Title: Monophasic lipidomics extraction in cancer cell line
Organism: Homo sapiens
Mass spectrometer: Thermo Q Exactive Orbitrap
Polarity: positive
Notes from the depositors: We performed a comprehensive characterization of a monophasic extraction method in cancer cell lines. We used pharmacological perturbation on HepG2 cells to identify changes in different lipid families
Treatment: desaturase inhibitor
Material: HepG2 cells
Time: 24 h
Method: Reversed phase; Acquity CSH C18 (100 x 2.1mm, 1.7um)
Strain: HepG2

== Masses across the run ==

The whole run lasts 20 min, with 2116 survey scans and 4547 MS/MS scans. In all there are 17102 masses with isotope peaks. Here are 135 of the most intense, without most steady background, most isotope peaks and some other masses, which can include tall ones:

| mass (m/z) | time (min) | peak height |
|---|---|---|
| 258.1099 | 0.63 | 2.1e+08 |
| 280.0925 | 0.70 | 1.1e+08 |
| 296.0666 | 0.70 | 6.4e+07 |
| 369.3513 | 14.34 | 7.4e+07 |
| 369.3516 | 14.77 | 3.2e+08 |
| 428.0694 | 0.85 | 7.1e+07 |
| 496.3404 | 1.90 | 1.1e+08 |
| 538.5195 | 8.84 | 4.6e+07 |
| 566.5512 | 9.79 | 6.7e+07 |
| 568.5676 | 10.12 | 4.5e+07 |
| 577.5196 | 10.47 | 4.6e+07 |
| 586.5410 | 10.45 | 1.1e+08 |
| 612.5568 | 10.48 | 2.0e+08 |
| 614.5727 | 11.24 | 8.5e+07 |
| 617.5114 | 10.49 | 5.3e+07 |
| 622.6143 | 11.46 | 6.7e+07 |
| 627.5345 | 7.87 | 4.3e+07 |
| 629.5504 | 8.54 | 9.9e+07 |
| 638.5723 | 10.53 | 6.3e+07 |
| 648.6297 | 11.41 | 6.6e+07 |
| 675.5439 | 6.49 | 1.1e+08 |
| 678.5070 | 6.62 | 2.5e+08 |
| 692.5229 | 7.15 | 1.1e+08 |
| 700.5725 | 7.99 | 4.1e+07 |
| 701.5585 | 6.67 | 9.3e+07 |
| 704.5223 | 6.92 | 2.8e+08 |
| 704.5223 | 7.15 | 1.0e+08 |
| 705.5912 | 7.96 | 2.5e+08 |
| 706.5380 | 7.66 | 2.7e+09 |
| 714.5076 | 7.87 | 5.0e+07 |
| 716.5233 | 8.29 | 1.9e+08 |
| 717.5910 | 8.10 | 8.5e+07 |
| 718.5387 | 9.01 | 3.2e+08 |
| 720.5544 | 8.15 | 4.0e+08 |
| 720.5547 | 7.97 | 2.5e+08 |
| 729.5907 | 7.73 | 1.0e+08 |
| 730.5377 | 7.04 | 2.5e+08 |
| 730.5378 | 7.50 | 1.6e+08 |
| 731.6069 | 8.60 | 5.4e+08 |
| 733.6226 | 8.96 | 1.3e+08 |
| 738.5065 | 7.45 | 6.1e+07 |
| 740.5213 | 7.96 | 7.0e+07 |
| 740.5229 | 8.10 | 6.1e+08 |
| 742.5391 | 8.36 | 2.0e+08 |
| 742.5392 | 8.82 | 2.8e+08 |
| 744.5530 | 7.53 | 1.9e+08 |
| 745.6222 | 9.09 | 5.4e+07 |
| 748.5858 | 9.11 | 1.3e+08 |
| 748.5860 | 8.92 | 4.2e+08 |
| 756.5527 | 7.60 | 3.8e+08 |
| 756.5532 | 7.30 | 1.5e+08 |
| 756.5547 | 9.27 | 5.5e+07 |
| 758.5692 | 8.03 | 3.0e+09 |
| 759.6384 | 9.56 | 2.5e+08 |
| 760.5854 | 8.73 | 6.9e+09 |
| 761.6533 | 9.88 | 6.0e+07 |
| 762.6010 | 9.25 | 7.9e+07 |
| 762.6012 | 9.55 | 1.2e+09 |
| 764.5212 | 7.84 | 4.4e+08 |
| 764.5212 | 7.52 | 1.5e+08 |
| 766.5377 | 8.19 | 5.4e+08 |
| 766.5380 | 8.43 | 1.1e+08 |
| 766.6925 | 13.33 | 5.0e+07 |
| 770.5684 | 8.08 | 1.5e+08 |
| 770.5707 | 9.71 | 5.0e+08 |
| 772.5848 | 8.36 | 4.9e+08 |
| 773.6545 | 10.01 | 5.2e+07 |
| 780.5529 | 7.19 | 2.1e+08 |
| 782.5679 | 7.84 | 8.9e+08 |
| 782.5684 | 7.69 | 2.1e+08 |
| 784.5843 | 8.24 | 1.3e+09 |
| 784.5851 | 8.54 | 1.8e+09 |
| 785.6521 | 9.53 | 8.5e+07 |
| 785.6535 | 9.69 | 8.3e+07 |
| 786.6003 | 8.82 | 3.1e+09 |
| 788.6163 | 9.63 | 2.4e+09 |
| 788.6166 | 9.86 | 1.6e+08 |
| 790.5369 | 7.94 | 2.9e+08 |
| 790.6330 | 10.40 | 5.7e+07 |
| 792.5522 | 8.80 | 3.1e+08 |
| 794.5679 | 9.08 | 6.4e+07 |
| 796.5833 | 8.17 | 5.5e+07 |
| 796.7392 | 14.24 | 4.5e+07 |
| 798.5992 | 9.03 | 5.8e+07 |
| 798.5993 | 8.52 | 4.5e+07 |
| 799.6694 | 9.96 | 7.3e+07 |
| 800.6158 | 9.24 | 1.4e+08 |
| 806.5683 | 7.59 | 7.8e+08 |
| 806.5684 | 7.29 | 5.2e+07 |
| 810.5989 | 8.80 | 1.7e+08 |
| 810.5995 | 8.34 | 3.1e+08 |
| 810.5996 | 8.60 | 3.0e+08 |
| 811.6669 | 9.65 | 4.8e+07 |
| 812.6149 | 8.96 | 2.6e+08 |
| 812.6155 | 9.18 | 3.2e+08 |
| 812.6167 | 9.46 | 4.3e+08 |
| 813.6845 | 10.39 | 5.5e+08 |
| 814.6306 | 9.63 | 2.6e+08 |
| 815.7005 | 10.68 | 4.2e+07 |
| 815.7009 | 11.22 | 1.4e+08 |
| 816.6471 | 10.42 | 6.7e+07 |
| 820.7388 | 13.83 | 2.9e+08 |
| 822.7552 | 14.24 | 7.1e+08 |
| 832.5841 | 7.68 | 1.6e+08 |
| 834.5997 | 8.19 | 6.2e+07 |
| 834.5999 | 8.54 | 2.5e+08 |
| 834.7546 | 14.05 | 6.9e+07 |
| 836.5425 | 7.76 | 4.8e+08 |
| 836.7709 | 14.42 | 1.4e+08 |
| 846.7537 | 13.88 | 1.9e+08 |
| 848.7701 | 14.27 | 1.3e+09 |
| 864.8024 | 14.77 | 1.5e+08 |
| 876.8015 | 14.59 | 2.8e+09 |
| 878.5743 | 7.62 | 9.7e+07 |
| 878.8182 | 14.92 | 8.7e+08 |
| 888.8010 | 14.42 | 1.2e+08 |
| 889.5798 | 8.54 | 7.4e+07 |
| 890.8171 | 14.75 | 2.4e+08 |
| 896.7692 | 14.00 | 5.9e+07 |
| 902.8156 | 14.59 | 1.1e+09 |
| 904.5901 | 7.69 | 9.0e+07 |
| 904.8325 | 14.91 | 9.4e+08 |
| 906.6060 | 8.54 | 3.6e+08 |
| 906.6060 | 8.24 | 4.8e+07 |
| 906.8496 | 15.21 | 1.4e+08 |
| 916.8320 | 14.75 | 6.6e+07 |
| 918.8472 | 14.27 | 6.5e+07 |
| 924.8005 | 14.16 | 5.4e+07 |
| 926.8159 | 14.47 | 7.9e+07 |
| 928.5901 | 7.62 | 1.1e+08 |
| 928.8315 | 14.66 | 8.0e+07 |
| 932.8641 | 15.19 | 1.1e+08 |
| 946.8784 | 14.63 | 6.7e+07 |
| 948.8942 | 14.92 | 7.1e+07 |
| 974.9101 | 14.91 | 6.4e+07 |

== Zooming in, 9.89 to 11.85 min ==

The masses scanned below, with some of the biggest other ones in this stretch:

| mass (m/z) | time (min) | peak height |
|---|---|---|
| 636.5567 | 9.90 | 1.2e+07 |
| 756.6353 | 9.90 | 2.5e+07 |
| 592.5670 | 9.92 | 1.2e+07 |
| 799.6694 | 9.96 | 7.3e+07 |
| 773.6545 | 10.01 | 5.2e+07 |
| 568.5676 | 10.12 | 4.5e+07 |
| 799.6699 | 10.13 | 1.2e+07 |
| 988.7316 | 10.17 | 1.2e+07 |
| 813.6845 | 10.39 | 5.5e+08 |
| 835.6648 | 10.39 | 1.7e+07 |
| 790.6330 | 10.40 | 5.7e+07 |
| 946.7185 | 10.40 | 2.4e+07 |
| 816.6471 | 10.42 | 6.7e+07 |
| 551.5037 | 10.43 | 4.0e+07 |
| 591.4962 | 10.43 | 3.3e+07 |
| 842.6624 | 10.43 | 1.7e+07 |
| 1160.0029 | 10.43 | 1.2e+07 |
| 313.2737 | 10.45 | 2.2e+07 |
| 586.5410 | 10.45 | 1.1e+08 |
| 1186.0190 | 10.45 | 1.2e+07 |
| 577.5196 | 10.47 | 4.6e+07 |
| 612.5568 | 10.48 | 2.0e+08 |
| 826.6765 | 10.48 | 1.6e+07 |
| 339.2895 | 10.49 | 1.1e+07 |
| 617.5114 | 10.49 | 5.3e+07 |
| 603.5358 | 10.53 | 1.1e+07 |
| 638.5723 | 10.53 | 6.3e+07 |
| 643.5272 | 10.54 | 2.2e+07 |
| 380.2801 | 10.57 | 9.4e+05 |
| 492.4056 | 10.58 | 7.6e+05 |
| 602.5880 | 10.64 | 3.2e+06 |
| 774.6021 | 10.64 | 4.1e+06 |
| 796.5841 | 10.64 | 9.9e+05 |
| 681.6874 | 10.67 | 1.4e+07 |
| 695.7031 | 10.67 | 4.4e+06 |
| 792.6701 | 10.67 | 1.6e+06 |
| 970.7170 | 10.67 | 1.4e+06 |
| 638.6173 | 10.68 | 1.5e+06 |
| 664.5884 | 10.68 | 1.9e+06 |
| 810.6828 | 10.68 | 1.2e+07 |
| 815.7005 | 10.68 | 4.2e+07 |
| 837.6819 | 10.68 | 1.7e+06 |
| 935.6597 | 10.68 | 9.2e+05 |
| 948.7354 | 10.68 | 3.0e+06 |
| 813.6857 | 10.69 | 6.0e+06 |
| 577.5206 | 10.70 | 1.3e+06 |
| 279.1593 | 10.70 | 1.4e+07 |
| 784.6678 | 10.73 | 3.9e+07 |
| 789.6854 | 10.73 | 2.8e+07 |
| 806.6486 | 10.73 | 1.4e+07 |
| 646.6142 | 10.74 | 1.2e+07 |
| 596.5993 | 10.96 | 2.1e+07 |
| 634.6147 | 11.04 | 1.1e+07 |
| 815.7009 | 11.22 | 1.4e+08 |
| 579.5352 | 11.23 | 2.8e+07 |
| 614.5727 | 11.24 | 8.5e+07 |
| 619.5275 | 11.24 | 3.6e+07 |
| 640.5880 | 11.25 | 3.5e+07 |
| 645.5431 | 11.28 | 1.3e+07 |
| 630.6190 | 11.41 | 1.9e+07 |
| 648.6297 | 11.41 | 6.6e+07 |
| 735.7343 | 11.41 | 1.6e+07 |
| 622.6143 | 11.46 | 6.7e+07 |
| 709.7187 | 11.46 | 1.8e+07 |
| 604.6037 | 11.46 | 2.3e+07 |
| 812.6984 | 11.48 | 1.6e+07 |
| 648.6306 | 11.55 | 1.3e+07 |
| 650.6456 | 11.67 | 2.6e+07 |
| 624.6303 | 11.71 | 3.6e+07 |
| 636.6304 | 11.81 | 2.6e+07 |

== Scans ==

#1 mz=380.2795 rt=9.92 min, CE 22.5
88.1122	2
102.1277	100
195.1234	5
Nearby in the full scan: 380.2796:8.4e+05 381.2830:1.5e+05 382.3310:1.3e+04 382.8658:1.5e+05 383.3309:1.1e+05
Tentative composition C22H38NO4+. This scan alone may not settle the call. (p = 0.84).
Assigned peaks: 102.1277 C6H16N+

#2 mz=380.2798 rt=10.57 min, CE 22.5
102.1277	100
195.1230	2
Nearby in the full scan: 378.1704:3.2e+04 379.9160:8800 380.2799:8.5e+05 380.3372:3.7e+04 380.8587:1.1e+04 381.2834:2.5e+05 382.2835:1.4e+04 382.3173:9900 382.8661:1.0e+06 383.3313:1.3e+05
Tentative composition C22H38NO4+. (p = 0.53).
Assigned peaks: 102.1277 C6H16N+

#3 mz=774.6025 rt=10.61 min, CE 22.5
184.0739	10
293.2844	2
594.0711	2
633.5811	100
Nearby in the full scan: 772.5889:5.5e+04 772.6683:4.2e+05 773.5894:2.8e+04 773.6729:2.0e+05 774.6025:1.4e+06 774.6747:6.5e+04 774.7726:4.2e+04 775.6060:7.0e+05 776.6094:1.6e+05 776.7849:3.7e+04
Composition C43H85NO8P+; not identified further. (p = 0.96).
Assigned peaks: 633.5811 C41H77O4+ | 184.0739 C5H15NO4P+

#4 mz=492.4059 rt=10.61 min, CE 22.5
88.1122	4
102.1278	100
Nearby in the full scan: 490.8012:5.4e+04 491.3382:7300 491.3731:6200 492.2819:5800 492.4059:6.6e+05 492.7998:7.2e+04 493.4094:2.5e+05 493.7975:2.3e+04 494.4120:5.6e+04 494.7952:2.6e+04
Tentative composition C30H54NO4+. This scan alone may not settle the call. (p = 0.78).
Assigned peaks: 102.1278 C6H16N+ | 88.1122 C5H14N+

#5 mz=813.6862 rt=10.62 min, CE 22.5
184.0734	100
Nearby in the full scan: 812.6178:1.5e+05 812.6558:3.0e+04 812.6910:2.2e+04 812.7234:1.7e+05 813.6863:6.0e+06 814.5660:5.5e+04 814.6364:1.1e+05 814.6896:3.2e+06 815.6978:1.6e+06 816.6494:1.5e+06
Lipid SM 42:2;O2 (C47H93N2O6P, [M+H]+); chains and positions are not fixed. This scan alone may not settle the call. (p = 0.91).
Assigned peaks: 184.0734 C5H15NO4P+

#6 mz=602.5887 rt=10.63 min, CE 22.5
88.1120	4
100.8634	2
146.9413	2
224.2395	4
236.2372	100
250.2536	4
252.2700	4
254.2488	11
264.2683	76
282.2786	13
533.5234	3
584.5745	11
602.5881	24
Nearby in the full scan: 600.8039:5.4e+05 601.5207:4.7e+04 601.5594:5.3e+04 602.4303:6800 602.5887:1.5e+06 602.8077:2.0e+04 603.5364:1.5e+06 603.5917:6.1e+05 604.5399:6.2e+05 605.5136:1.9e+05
Composition C40H76NO2+; not identified further. (p = 0.98). Likely class: Sphingolipids.
Assigned peaks: 602.5881 C40H76NO2+ (precursor) | 584.5745 C40H74NO+ (loss of H2O) | 282.2786 C18H36NO+ | 264.2683 C18H34N+ | 254.2488 C16H32NO+ | 252.2700 C17H34N+ | 236.2372 C16H30N+

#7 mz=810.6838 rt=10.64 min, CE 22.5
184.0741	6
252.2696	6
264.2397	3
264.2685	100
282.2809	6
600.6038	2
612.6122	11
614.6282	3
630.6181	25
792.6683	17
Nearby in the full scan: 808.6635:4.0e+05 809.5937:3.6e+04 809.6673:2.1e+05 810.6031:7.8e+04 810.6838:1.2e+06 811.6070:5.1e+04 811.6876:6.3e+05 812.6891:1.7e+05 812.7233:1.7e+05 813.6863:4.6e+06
hexosylceramide; HexCer 18:1;O2/24:1; C48H91NO8; [M+H]+.
Assigned peaks: 792.6683 C48H90NO7+ (loss of H2O) | 630.6181 C42H80NO2+ | 264.2685 C18H34N+ | 252.2696 C17H34N+

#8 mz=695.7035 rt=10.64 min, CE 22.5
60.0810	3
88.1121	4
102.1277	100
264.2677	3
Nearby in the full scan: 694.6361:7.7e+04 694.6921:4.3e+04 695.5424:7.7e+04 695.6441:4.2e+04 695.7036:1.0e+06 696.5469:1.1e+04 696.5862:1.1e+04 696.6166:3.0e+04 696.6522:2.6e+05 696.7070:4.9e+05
C44H91N2O3+ fits the precursor's mass; [M+H]+ of C44H90N2O3. Structure not assigned.
Assigned peaks: 102.1277 C6H16N+

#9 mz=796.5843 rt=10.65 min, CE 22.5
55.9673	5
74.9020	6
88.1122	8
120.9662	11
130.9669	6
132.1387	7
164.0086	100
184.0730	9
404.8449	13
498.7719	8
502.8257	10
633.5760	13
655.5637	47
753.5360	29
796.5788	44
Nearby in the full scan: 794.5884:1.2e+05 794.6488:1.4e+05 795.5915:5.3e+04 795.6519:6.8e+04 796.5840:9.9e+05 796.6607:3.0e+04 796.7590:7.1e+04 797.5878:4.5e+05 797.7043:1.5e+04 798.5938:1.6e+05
Tentative composition C43H84NNaO8P+. (p = 0.71).
Assigned peaks: 796.5788 C43H84NNaO8P+ (precursor) | 753.5360 C41H79NaO8P+ (loss of C2H5N) | 655.5637 C41H76NaO4+ | 164.0086 C2H8NNaO4P+ | 132.1387 C7H18NO+ | 88.1122 C5H14N+

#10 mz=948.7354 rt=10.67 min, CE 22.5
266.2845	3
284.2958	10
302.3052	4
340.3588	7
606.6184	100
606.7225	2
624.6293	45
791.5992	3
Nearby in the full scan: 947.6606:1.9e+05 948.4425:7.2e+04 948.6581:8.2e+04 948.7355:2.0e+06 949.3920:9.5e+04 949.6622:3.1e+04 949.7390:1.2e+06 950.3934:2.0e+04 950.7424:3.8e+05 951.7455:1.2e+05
Tentatively the lipid Hex2Cer 40:0;O2 (C52H101NO13, [M+H]+). (p = 0.55).
Assigned peaks: 624.6293 C40H82NO3+ | 606.6184 C40H80NO2+ | 340.3588 C22H46NO+ | 284.2958 C18H38NO+

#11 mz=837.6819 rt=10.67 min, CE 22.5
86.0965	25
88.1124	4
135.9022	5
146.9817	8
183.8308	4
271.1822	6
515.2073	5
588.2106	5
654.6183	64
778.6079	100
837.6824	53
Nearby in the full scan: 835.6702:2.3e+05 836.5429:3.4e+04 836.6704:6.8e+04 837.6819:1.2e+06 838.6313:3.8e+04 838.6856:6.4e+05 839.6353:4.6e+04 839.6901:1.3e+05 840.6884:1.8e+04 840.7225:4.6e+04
Likely the lipid SM 42:1;O2 (C47H95N2O6P, [M+Na]+). (p = 0.82).
Assigned peaks: 837.6824 C47H95N2NaO6P+ (precursor) | 778.6079 C44H86NNaO6P+ (loss of C3H9N) | 146.9817 C2H5NaO4P+ | 88.1124 C5H14N+ | 86.0965 C5H12N+

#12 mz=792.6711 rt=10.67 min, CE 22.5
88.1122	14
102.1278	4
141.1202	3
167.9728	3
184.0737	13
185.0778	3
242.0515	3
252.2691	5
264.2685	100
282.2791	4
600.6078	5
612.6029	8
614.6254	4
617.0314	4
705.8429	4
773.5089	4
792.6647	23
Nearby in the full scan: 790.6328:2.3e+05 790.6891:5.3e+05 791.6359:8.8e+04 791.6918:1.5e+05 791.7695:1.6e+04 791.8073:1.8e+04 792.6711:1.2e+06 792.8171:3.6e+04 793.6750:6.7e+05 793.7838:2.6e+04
Comes out with scan 7, and together they fit one molecule, C48H91NO8, as [M+H]+ there and [M+H-H2O]+ here. Likely the lipid HexCer 42:2;O2 (C48H91NO8, [M+H-H2O]+). (p = 0.78).
Assigned peaks: 792.6647 C48H90NO7+ (precursor) | 600.6078 C41H78NO+ | 264.2685 C18H34N+ | 252.2691 C17H34N+ | 88.1122 C5H14N+

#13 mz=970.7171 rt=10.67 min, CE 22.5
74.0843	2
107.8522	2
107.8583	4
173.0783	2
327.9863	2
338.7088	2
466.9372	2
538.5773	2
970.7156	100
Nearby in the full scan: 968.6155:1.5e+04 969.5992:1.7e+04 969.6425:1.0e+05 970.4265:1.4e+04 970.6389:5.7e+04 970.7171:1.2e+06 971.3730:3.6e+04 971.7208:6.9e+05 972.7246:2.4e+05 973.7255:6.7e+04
Elutes with scan 10, and together they fit one molecule, C52H101NO13, as [M+H]+ there and [M+Na]+ here. So this ion is probably C52H101NNaO13+.

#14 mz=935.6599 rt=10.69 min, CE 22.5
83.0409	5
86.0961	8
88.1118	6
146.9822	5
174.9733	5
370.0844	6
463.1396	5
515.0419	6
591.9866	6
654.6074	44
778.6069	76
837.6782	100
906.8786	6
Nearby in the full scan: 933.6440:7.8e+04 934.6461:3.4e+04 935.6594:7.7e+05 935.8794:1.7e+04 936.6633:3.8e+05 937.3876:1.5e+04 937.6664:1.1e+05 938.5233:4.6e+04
Low-mass fragments fit 88.1118 C5H14N+, 86.0961 C5H12N+. No formula scored well. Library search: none.

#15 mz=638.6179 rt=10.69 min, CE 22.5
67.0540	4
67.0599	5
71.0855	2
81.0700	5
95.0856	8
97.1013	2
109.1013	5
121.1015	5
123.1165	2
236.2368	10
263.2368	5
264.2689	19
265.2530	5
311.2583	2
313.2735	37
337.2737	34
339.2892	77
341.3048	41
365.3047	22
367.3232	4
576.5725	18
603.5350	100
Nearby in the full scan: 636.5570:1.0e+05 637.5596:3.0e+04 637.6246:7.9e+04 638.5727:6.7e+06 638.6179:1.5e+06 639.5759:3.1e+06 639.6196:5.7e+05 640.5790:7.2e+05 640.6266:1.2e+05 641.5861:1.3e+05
Low-mass fragments fit 121.1015 C9H13+, 109.1013 C8H13+, 95.0856 C7H11+. No formula scored well. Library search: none. The spectrum may be mixed.

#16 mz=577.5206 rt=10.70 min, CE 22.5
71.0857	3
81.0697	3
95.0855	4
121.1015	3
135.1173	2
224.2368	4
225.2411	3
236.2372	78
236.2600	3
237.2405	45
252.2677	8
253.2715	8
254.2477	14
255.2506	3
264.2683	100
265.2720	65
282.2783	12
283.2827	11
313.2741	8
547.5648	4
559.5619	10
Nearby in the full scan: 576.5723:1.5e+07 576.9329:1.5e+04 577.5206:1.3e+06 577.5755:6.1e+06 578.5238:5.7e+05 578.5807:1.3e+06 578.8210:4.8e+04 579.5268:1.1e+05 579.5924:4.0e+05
Composition C37H69O4+; not identified further. This scan alone may not settle the call. Some main peaks are unassigned, so the spectrum may be mixed. The spectrum may be mixed.

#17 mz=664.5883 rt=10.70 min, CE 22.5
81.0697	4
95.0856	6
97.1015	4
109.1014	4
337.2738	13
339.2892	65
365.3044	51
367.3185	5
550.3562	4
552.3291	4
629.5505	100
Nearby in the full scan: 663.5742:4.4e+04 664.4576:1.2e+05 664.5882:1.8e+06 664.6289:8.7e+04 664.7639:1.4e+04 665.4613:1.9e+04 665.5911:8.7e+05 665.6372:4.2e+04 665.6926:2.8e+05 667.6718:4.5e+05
The fragments point to diacylglycerol: DG 18:1_20:2, C41H74O5, [M+NH4]+.
Assigned peaks: 629.5505 C41H73O4+ (loss of H2O + NH3) | 367.3185 C23H43O3+ | 365.3044 C23H41O3+ | 339.2892 C21H39O3+ | 337.2738 C21H37O3+ | 97.1015 C7H13+ | 95.0856 C7H11+ | 81.0697 C6H9+

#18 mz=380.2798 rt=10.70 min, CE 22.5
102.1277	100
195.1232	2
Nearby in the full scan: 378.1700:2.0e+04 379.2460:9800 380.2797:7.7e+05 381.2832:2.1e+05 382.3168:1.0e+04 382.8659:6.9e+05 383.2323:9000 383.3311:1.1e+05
Tentative composition C22H38NO4+. This scan alone may not settle the call. (p = 0.82).
Assigned peaks: 102.1277 C6H16N+

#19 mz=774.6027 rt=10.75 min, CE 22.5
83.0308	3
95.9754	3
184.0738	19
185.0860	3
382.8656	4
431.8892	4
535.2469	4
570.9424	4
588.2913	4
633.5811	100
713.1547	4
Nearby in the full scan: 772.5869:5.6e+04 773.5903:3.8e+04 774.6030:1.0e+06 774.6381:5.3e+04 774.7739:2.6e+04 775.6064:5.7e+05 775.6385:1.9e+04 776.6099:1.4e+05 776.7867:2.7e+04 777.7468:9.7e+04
Tentative composition C43H85NO8P+. (p = 0.85). Likely class: Glycerophospholipids.
Assigned peaks: 633.5811 C41H77O4+ | 184.0738 C5H15NO4P+

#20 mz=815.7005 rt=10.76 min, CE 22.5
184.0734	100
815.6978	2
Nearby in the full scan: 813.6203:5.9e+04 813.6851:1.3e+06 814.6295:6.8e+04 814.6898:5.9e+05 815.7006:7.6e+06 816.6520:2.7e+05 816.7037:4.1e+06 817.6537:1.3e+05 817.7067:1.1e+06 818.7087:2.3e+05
Elutes with scan 11, and together they fit one molecule, C47H95N2O6P, as [M+Na]+ there and [M+H]+ here. The ion is then C47H96N2O6P+.
Assigned peaks: 815.6978 C47H96N2O6P+ (precursor) | 184.0734 C5H15NO4P+

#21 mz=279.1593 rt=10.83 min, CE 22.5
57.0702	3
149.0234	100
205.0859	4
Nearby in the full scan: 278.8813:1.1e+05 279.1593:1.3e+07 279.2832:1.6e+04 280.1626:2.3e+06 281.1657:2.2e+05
Ion C16H23O4+, likely [M+H]+ of C16H22O4; structure open. (p = 0.73).
Assigned peaks: 149.0234 C8H5O3+
Possible structures for C16H22O4 [M+H]+ (probability): Dibutyl phthalate, CCCCOC(=O)c1ccccc1C(=O)OCCCC: 0.44 | Diisobutyl phthalate, CC(C)COC(=O)c1ccccc1C(=O)OCC(C)C: 0.07 | Butyl isobutyl phthalate, CCCCOC(=O)c1ccccc1C(=O)OCC(C)C: 0.06 | Octyl hydrogen phthalate, CCCCCCCCOC(=O)c1ccccc1C(=O)O: 0.05 | none of these: 0.38

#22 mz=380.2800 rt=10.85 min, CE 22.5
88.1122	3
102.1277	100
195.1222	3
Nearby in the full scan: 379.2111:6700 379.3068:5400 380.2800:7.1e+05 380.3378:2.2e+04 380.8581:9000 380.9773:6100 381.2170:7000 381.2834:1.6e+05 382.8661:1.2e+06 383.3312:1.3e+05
Tentative composition C22H38NO4+. (p = 0.53).
Assigned peaks: 102.1277 C6H16N+

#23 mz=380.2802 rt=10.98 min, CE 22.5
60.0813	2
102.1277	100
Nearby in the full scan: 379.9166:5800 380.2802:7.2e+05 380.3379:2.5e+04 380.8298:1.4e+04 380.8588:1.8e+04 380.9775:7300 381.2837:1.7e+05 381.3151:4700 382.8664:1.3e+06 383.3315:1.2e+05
Tentative composition C22H38NO4+. This scan alone may not settle the call. (p = 0.76).
Assigned peaks: 102.1277 C6H16N+

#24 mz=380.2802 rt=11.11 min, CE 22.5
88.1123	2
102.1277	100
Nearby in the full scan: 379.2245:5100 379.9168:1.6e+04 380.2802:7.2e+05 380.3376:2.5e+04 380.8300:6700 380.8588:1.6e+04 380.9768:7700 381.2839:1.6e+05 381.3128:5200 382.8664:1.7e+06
Tentative composition C22H38NO4+. (p = 0.82).
Assigned peaks: 102.1277 C6H16N+

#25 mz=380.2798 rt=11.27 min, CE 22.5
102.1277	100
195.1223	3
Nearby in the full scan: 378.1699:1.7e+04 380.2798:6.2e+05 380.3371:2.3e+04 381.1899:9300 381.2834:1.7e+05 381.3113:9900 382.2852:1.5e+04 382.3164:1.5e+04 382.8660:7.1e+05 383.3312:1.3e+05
Tentative composition C22H38NO4+. (p = 0.53).
Assigned peaks: 102.1277 C6H16N+

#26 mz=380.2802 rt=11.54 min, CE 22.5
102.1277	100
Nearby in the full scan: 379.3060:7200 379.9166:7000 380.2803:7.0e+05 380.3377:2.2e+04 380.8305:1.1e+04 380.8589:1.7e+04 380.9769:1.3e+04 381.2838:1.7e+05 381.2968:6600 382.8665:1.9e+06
Tentative composition C22H38NO4+. (p = 0.89).
Assigned peaks: 102.1277 C6H16N+

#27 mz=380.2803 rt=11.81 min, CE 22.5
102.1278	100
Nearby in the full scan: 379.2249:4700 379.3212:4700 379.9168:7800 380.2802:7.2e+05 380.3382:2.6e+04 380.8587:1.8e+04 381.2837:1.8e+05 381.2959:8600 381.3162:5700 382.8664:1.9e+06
Tentative composition C22H38NO4+. (p = 0.53).
Assigned peaks: 102.1278 C6H16N+

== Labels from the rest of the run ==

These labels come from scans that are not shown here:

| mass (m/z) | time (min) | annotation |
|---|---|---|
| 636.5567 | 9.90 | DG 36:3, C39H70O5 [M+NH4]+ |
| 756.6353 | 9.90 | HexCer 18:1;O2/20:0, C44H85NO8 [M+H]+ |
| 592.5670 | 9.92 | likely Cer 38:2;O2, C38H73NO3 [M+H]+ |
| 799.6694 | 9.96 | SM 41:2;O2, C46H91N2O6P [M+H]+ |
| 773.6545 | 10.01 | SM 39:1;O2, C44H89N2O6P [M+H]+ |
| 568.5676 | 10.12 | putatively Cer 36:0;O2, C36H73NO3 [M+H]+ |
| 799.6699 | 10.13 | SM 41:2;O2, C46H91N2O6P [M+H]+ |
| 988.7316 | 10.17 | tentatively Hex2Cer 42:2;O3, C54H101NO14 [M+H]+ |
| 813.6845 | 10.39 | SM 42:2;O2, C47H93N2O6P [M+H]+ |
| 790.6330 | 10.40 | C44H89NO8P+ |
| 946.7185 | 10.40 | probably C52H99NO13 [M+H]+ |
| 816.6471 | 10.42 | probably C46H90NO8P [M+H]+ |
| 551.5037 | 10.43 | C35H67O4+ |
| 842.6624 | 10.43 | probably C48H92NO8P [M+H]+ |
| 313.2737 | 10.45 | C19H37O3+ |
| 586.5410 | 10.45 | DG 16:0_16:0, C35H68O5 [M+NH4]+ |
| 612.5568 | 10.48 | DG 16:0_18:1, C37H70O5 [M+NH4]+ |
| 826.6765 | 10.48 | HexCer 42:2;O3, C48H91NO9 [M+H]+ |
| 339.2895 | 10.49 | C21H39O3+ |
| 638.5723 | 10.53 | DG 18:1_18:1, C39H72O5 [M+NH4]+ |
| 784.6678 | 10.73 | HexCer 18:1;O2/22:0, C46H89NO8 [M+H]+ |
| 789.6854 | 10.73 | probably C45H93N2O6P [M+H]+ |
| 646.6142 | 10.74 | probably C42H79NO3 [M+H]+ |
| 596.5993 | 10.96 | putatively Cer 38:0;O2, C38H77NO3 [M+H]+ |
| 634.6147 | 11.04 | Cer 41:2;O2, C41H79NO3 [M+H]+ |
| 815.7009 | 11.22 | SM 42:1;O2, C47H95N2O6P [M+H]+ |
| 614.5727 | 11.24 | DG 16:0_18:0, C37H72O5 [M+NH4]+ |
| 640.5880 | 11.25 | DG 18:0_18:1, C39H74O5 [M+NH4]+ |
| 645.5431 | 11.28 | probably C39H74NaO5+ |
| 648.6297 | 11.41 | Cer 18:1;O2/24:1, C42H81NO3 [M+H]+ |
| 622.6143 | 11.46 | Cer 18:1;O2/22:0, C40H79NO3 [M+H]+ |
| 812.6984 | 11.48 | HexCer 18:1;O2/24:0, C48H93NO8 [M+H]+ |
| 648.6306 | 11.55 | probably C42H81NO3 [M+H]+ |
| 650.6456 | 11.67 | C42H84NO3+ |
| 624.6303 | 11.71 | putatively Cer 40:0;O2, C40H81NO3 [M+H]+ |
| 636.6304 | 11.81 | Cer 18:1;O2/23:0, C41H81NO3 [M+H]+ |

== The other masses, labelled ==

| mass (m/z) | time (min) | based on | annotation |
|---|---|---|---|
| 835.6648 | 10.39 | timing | probably [M+Na]+ of the molecule that gives 813.6845 (SM 42:2;O2) |
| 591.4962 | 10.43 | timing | probably [M+Na]+ of the molecule that gives 586.5410 (DG 16:0_16:0) |
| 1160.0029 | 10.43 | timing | probably [2M+Na]+ of the molecule that gives 586.5410 (DG 16:0_16:0) |
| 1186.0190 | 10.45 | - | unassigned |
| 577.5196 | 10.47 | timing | probably [M+H-H2O]+ of the molecule that gives 612.5568 (DG 16:0_18:1) |
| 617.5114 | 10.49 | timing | probably [M+Na]+ of the molecule that gives 612.5568 (DG 16:0_18:1) |
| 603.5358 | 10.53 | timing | probably [M+H-H2O]+ of the molecule that gives 638.5723 (DG 18:1_18:1) |
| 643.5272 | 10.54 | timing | probably [M+Na]+ of the molecule that gives 638.5723 (DG 18:1_18:1) |
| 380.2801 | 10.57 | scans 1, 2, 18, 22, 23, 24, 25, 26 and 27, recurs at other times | tentatively C22H38NO4+ (perhaps background, or a peak's tail) |
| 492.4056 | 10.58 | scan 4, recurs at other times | tentatively C30H54NO4+ (perhaps background, or a peak's tail) |
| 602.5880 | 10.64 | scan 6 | C40H76NO2+ |
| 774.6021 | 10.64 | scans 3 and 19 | C43H85NO8P+ |
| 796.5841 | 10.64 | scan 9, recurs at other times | tentatively C43H84NNaO8P+ (perhaps background, or a peak's tail) |
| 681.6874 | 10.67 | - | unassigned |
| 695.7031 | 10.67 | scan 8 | probably C44H90N2O3 [M+H]+ |
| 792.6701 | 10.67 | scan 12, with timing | probably [M+H-H2O]+ of the molecule that gives 810.6828 (HexCer 18:1;O2/24:1) |
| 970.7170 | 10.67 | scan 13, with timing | probably [M+Na]+ of the molecule that gives 948.7354 (tentatively Hex2Cer 40:0;O2) |
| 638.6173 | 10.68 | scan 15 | unassigned |
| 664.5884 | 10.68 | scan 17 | DG 18:1_20:2, C41H74O5 [M+NH4]+ |
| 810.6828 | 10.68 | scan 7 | HexCer 18:1;O2/24:1, C48H91NO8 [M+H]+ |
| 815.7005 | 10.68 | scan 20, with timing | probably [M+H]+ of the molecule that gives 837.6819 (likely SM 42:1;O2) |
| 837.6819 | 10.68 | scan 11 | likely SM 42:1;O2, C47H95N2O6P [M+Na]+ |
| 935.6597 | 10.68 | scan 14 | unassigned |
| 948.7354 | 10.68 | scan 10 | tentatively Hex2Cer 40:0;O2, C52H101NO13 [M+H]+ |
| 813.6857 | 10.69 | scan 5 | likely SM 42:2;O2, C47H93N2O6P [M+H]+ |
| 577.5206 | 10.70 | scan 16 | probably C37H69O4+ (the spectrum may be mixed) |
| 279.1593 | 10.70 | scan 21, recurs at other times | probably C16H22O4 [M+H]+ (perhaps background, or a peak's tail) |
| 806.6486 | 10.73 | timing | probably [M+Na]+ of the molecule that gives 784.6678 (HexCer 18:1;O2/22:0) |
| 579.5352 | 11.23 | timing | probably [M+H-H2O]+ of the molecule that gives 614.5727 (DG 16:0_18:0) |
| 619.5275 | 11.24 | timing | probably [M+Na]+ of the molecule that gives 614.5727 (DG 16:0_18:0) |
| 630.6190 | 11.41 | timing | probably [M+H-H2O]+ of the molecule that gives 648.6297 (Cer 18:1;O2/24:1) |
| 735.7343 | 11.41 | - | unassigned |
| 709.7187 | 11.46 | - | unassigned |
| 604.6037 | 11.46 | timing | probably [M+H-H2O]+ of the molecule that gives 622.6143 (Cer 18:1;O2/22:0) |

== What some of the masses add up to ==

- At 10.39 min, 2 masses probably come from one molecule, SM 42:2;O2 (C47H93N2O6P): 813.6845 [M+H]+ and 835.6648 [M+Na]+.
- At 10.45 min, 3 masses probably come from one molecule, DG 16:0_16:0 (C35H68O5): 586.5410 [M+NH4]+, 591.4962 [M+Na]+ and 1160.0029 [2M+Na]+.
- At 10.48 min, 3 masses probably come from one molecule, DG 16:0_18:1 (C37H70O5): 612.5568 [M+NH4]+, 617.5114 [M+Na]+ and 577.5196 [M+H-H2O]+.
- At 10.53 min, 3 masses probably come from one molecule, DG 18:1_18:1 (C39H72O5): 638.5723 [M+NH4]+, 643.5272 [M+Na]+ and 603.5358 [M+H-H2O]+.
- At 10.68 min, 2 masses probably come from one molecule, HexCer 18:1;O2/24:1 (C48H91NO8): 810.6828 [M+H]+ and 792.6701 [M+H-H2O]+.
- At 10.68 min, 2 masses probably come from one molecule, likely SM 42:1;O2 (C47H95N2O6P): 837.6819 [M+Na]+ and 815.7005 [M+H]+.
- At 10.68 min, 2 masses probably come from one molecule, tentatively Hex2Cer 40:0;O2 (C52H101NO13): 948.7354 [M+H]+ and 970.7170 [M+Na]+.
- At 10.73 min, 2 masses probably come from one molecule, HexCer 18:1;O2/22:0 (C46H89NO8): 784.6678 [M+H]+ and 806.6486 [M+Na]+.
- At 11.24 min, 3 masses probably come from one molecule, DG 16:0_18:0 (C37H72O5): 614.5727 [M+NH4]+, 619.5275 [M+Na]+ and 579.5352 [M+H-H2O]+.
- At 11.41 min, 2 masses probably come from one molecule, Cer 18:1;O2/24:1 (C42H81NO3): 648.6297 [M+H]+ and 630.6190 [M+H-H2O]+.
- At 11.46 min, 2 masses probably come from one molecule, Cer 18:1;O2/22:0 (C40H79NO3): 622.6143 [M+H]+ and 604.6037 [M+H-H2O]+.